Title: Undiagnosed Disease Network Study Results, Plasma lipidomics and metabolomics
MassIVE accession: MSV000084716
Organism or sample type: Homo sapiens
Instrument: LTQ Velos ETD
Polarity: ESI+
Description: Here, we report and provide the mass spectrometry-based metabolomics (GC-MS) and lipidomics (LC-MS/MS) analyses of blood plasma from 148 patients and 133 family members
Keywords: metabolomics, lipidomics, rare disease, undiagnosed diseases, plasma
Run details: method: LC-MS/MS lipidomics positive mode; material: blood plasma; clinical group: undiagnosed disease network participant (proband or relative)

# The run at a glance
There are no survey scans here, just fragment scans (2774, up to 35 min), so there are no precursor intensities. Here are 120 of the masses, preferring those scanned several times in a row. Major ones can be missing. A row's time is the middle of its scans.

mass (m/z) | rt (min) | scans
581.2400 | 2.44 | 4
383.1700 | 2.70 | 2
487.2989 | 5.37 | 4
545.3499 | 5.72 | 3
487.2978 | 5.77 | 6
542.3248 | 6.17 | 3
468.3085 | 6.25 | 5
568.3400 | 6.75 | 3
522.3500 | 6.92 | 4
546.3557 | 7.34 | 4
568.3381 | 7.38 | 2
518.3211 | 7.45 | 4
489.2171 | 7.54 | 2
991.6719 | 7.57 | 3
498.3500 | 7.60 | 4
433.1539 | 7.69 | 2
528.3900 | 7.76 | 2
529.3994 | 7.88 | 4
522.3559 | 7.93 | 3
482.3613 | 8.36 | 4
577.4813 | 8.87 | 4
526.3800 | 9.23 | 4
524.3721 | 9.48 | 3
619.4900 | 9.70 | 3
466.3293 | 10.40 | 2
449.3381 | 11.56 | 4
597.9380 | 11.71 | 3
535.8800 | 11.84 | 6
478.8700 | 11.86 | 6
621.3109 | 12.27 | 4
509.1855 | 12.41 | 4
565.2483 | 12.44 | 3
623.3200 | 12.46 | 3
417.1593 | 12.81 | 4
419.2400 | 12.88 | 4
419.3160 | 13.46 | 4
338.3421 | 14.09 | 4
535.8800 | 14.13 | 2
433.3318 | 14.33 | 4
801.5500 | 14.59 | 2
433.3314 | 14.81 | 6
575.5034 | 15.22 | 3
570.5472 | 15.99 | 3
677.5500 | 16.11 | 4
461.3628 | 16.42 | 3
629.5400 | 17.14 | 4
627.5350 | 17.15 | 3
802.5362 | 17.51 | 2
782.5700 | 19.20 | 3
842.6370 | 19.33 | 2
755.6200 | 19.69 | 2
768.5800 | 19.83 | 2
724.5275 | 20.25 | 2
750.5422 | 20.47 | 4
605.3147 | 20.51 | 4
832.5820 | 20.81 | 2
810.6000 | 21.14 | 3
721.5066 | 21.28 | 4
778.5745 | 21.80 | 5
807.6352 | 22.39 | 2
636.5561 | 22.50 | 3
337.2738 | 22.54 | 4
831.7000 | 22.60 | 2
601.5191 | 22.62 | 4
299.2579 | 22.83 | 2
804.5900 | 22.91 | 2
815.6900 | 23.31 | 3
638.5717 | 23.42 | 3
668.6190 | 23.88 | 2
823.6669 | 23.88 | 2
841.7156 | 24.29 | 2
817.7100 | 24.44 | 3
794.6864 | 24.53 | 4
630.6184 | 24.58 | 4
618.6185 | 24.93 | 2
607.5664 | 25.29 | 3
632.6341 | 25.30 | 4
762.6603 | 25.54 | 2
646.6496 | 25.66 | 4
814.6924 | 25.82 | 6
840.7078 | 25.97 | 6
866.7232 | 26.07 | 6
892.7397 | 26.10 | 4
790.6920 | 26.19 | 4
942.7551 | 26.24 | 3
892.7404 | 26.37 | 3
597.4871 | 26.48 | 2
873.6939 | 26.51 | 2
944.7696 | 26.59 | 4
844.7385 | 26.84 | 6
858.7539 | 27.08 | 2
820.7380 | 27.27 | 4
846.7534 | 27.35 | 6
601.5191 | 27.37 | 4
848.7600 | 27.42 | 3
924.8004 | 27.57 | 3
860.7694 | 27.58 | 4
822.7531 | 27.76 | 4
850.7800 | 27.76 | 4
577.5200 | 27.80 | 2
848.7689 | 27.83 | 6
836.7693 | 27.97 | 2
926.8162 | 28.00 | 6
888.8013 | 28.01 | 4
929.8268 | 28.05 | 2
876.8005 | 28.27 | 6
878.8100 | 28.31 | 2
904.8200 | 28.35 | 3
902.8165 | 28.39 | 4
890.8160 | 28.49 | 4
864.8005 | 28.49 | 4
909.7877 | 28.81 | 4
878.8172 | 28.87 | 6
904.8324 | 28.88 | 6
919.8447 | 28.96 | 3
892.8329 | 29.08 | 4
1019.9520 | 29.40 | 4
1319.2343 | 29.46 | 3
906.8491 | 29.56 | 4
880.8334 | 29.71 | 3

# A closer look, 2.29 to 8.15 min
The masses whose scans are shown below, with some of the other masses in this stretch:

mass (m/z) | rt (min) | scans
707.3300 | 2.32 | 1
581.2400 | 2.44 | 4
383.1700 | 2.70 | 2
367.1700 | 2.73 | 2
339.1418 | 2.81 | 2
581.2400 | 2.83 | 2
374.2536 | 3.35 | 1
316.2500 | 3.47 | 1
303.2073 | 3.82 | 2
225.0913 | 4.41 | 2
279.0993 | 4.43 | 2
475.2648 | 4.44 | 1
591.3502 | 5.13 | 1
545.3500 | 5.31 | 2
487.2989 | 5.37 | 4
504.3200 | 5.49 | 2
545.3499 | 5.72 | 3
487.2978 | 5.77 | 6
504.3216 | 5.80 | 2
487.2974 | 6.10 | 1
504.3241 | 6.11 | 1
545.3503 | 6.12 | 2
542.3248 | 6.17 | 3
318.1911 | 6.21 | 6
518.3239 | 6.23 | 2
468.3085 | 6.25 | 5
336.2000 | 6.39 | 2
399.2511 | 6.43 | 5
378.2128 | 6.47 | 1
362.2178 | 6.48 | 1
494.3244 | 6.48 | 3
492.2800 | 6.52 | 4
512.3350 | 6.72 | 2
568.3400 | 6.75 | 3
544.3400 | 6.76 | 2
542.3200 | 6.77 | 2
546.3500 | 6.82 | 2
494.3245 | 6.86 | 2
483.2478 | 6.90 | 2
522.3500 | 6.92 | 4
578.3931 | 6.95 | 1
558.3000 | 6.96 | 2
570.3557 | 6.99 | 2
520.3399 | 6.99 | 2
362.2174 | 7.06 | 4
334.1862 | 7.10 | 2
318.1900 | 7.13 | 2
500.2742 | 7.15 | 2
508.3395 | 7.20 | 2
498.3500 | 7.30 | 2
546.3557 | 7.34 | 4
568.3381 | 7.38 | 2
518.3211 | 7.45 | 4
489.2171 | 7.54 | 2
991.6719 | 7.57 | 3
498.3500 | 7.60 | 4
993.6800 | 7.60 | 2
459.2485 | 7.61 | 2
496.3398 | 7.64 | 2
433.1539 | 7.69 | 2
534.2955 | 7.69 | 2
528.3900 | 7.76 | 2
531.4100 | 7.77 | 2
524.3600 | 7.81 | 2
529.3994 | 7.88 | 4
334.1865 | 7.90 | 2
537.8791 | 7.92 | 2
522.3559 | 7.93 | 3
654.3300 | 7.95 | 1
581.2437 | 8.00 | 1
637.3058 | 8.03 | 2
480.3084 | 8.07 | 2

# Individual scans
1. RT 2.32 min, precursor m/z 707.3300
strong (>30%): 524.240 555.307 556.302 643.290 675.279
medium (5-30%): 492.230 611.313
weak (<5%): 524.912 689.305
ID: Formula candidates: C40H48N2NaO8+, score 0.08.

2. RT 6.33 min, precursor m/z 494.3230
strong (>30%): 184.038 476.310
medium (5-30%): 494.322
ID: Ion formula probably C24H49NO7P+. A better scan would help confirm this.
Peaks:
  184.038 = C4H11NO5P+
  494.322 = C24H49NO7P+ precursor

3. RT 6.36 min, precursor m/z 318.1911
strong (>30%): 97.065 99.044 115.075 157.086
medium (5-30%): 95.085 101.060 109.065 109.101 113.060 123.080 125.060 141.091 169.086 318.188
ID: Ion C15H28NO6+, likely [M+NH4]+ of C15H24O6; structure open.
Peaks:
  95.085 = C7H11+
  97.065 = C6H9O+
  99.044 = C5H7O2+
  101.060 = C5H9O2+
  109.065 = C7H9O+
  109.101 = C8H13+
  113.060 = C6H9O2+
  115.075 = C6H11O2+
  123.080 = C8H11O+
  125.060 = C7H9O2+
  141.091 = C8H13O2+
  157.086 = C8H13O3+
  169.086 = C9H13O3+
  318.188 = C15H28NO6+ precursor
Ranked candidates for C15H24O6 [M+NH4]+:
  11% CC=COC1C(C2COC(C)(C)O2)OC2OC(C)(C)OC21
  89% not listed

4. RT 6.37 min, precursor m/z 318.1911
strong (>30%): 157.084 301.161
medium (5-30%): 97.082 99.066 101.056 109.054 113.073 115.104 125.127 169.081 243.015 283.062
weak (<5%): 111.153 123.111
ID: The ion is C15H28NO6+. A better scan would help confirm this.

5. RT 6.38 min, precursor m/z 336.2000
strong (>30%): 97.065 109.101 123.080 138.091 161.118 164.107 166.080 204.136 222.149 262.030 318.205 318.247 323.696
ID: Ion formula probably C15H30NO7+. Another ion of the same compound would help confirm this.
Peaks:
  97.065 = C6H9O+
  109.101 = C8H13+
  123.080 = C8H11O+
  138.091 = C8H12NO+
  164.107 = C10H14NO+
  222.149 = C13H20NO2+

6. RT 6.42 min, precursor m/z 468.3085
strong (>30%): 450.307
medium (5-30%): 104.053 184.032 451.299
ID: The ion is C22H47NO7P+. A better scan would help confirm this. Much of the strong signal is not assigned to this ion.

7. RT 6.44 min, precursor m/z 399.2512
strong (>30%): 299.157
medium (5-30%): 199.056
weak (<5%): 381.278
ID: The ion is C18H40O7P+. A better scan would help confirm this. Much of the strong signal is not assigned to this ion.

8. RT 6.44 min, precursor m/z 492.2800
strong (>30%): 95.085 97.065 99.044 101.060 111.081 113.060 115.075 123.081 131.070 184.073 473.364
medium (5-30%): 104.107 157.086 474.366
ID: Formula candidates: C23H42NO10+, score 0.55. Assuming C23H42NO10+: assigned product ions: 157.086 C8H13O3+, 131.070 C6H11O3+, 123.081 C8H11O+, 115.075 C6H11O2+, 113.060 C6H9O2+, 111.081 C7H11O+, 101.060 C5H9O2+, 99.044 C5H7O2+, 97.065 C6H9O+, 95.085 C7H11+.

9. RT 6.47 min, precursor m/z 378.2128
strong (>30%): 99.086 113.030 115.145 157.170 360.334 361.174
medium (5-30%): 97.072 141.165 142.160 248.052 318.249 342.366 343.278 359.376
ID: Low-mass fragments fit 157.170 C9H21N2+.

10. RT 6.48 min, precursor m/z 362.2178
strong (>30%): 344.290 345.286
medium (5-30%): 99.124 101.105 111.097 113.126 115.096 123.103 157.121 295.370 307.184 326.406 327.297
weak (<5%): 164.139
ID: Ion formula probably C17H32NO7+. A better scan would help confirm this.

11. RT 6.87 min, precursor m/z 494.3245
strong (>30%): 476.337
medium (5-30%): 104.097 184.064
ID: Ion formula probably C24H49NO7P+. A better scan would help confirm this. Much of the strong signal is not assigned to this ion.

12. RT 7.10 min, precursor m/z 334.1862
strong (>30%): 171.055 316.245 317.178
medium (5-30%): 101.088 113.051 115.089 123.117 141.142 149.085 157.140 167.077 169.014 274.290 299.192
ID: The ion is C15H28NO7+. A better scan would help confirm this.

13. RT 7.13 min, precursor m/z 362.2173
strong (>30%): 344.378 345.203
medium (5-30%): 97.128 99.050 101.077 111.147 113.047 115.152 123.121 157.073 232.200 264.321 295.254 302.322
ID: The ion is C17H32NO7+. A better scan would help confirm this.

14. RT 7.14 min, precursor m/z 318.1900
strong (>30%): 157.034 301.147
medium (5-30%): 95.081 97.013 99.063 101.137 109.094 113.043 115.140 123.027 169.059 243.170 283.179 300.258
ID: The ion is C15H28NO6+. A better scan would help confirm this. Much of the strong signal is not assigned to this ion.

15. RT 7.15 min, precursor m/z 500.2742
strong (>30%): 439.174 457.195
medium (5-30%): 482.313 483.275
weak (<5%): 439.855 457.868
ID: The ion is C23H44NNaO7P+. A better scan would help confirm this. Much of the strong signal is not assigned to this ion.

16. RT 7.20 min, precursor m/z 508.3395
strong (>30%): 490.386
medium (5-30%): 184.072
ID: Ion formula probably C25H51NO7P+. Much of the strong signal is not assigned to this ion.

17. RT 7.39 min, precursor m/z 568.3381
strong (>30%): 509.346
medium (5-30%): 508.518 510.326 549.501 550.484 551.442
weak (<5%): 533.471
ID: The ion is C28H52NNaO7P+. A better scan would help confirm this.

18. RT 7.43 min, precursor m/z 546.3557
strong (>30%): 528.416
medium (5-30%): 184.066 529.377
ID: The ion is C28H53NO7P+. A better scan would help confirm this. Much of the strong signal is not assigned to this ion.

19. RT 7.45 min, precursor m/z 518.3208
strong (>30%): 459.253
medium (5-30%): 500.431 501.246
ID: Ion formula probably C24H50NNaO7P+. Much of the strong signal is not assigned to this ion.

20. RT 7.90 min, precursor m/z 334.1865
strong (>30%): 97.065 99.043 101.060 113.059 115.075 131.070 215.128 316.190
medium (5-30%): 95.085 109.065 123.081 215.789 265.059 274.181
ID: Ion C15H28NO7+, likely [M+NH4]+ of C15H24O7; structure open. A better scan would help confirm this.
Peaks:
  95.085 = C7H11+
  97.065 = C6H9O+
  99.043 = C5H7O2+
  101.060 = C5H9O2+
  109.065 = C7H9O+
  113.059 = C6H9O2+
  115.075 = C6H11O2+
  123.081 = C8H11O+
  131.070 = C6H11O3+
  215.128 = C11H19O4+

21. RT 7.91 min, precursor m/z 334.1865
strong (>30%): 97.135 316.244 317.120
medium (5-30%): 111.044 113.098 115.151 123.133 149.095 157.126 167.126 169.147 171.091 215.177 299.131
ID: The ion is C15H28NO7+. A better scan would help confirm this.

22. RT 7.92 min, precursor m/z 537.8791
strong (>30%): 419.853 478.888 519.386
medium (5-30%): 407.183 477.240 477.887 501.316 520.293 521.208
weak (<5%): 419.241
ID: Reads as inorganic or metal-containing ion. A better scan would help confirm this.

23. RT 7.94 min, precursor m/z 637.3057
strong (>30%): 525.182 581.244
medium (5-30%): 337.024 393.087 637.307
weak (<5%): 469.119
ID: Ion formula probably C33H51O8P2+. Another ion of the same compound would help confirm this.
Peaks:
  393.087 = C15H23O8P2+
  469.119 = C21H27O8P2+
  525.182 = C25H35O8P2+
  581.244 = C29H43O8P2+ (C4H8 lost)
  637.307 = C33H51O8P2+ precursor

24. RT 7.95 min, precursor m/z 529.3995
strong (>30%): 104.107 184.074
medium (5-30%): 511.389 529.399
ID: Formula candidates: C32H53N2O4+, score 0.82; C25H58N2O7P+, score 0.16. Top candidate: [M+H]+ of C32H52N2O4. Assuming C32H53N2O4+: assigned product ions: 511.389 C32H51N2O3+, 104.107 C5H14NO+. Losses from the precursor: H2O to 511.389.

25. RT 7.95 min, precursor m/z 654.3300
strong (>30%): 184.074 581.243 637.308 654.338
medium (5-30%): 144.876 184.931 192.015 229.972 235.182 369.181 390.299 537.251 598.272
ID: Ion formula probably C33H54NO8P2+.
Peaks:
  184.074 = C5H15NO4P+
  369.181 = C19H30O5P+
  390.299 = C24H40NO3+
  537.251 = C28H43O6P2+
  581.243 = C29H43O8P2+ (C4H11N lost)
  598.272 = C29H46NO8P2+ (C4H8 lost)
  637.308 = C33H51O8P2+ (NH3 lost)
  654.338 = C33H54NO8P2+ precursor

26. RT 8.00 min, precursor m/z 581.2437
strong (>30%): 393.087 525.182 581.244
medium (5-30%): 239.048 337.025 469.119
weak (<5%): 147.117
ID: Losses from the precursor: C4H8 to 525.182. Low-mass fragments fit 147.117 C11H15+.

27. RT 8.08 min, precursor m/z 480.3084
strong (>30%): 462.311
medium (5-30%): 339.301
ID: Ion formula probably C23H47NO7P+. A better scan would help confirm this. Much of the strong signal is not assigned to this ion.

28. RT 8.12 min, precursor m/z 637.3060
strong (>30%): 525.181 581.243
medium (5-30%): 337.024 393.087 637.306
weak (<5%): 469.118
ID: Ion formula probably C33H51O8P2+. Another ion of the same compound would help confirm this.
Peaks:
  337.024 = C11H15O8P2+
  393.087 = C15H23O8P2+
  469.118 = C21H27O8P2+
  525.181 = C25H35O8P2+
  581.243 = C29H43O8P2+ (C4H8 lost)
  637.306 = C33H51O8P2+ precursor

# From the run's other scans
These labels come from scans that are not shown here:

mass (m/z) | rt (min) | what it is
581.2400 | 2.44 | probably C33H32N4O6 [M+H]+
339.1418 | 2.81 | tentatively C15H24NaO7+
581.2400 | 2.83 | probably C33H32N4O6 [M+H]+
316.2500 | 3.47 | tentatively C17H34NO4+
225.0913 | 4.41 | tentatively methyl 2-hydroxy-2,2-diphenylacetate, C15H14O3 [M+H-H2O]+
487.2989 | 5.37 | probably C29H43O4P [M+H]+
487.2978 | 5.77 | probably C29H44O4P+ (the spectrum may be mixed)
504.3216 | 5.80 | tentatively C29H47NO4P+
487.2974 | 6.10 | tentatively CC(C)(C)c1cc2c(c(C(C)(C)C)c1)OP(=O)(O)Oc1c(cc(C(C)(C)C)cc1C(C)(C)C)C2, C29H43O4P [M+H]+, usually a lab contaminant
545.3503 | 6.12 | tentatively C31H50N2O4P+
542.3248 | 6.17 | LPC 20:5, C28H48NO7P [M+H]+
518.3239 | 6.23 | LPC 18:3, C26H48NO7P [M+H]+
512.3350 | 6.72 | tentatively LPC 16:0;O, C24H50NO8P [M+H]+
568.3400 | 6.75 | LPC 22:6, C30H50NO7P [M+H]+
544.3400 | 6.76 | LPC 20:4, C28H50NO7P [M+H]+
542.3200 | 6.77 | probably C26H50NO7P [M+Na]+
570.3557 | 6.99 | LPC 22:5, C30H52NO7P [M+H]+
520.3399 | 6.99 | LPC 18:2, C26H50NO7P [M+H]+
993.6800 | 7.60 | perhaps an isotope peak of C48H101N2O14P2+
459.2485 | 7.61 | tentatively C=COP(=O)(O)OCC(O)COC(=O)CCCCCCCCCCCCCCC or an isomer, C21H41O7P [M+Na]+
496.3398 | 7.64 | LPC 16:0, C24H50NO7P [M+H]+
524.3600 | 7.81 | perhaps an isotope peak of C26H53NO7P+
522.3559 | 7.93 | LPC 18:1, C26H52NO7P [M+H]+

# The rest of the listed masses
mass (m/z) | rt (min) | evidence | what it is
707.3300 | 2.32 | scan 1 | unassigned
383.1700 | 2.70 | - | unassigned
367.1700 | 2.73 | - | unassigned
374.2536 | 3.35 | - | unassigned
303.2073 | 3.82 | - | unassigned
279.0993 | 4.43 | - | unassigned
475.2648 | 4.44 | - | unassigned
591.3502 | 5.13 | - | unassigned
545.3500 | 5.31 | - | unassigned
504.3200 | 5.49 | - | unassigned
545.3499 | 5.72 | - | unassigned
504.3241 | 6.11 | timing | probably [M+NH4]+ of the molecule that gives 487.2974 (C29H43O4P), usually a lab contaminant
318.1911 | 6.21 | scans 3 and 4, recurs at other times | probably C15H24O6 [M+NH4]+ (perhaps background, or a peak's tail)
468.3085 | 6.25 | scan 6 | probably C22H47NO7P+ (the spectrum may be mixed)
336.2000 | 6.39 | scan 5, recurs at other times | tentatively C15H30NO7+ (perhaps background, or a peak's tail)
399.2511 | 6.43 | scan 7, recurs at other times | probably C18H40O7P+ (the spectrum may be mixed) (perhaps background, or a peak's tail)
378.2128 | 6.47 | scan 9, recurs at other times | unassigned (perhaps background, or a peak's tail)
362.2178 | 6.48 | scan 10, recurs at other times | tentatively C17H32NO7+ (perhaps background, or a peak's tail)
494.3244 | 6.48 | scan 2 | tentatively C24H49NO7P+
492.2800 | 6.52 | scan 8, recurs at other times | unassigned (perhaps background, or a peak's tail)
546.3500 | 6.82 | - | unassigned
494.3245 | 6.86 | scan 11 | tentatively C24H49NO7P+ (the spectrum may be mixed)
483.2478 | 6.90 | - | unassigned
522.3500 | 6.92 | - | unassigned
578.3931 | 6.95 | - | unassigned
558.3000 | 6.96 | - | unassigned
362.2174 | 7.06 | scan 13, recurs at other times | probably C17H32NO7+ (perhaps background, or a peak's tail)
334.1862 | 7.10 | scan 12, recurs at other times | probably C15H28NO7+ (perhaps background, or a peak's tail)
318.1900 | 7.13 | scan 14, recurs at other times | probably C15H28NO6+ (the spectrum may be mixed) (perhaps background, or a peak's tail)
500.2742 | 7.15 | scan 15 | probably C23H44NNaO7P+ (the spectrum may be mixed)
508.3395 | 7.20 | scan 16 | tentatively C25H51NO7P+ (the spectrum may be mixed)
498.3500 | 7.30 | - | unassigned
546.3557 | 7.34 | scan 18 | probably C28H53NO7P+ (the spectrum may be mixed)
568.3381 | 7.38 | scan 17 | probably C28H52NNaO7P+
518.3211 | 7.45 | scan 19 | tentatively C24H50NNaO7P+ (the spectrum may be mixed)
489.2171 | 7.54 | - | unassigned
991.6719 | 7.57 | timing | probably [2M+H]+ of the molecule that gives 496.3398 (LPC 16:0)
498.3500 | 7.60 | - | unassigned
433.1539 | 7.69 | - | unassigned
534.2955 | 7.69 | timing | probably [M+K]+ of the molecule that gives 496.3398 (LPC 16:0)
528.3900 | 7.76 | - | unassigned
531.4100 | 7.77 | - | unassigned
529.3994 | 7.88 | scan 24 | unassigned
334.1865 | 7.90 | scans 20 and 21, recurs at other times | probably C15H24O7 [M+NH4]+ (perhaps background, or a peak's tail)
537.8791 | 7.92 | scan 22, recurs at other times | probably an inorganic or metal-containing ion (perhaps background, or a peak's tail)
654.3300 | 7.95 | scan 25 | tentatively C33H54NO8P2+
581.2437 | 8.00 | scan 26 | unassigned
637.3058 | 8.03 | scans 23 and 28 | tentatively C33H51O8P2+
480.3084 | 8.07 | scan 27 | tentatively C23H47NO7P+ (the spectrum may be mixed)

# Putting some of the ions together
- At 6.10 min, 2 masses probably come from one molecule, tentatively CC(C)(C)c1cc2c(c(C(C)(C)C)c1)OP(=O)(O)Oc1c(cc(C(C)(C)C)cc1C(C)(C)C)C2 (C29H43O4P), usually a lab contaminant: 487.2974 [M+H]+ and 504.3241 [M+NH4]+.
- At 7.64 min, 3 masses probably come from one molecule, LPC 16:0 (C24H50NO7P): 496.3398 [M+H]+, 534.2955 [M+K]+ and 991.6719 [2M+H]+.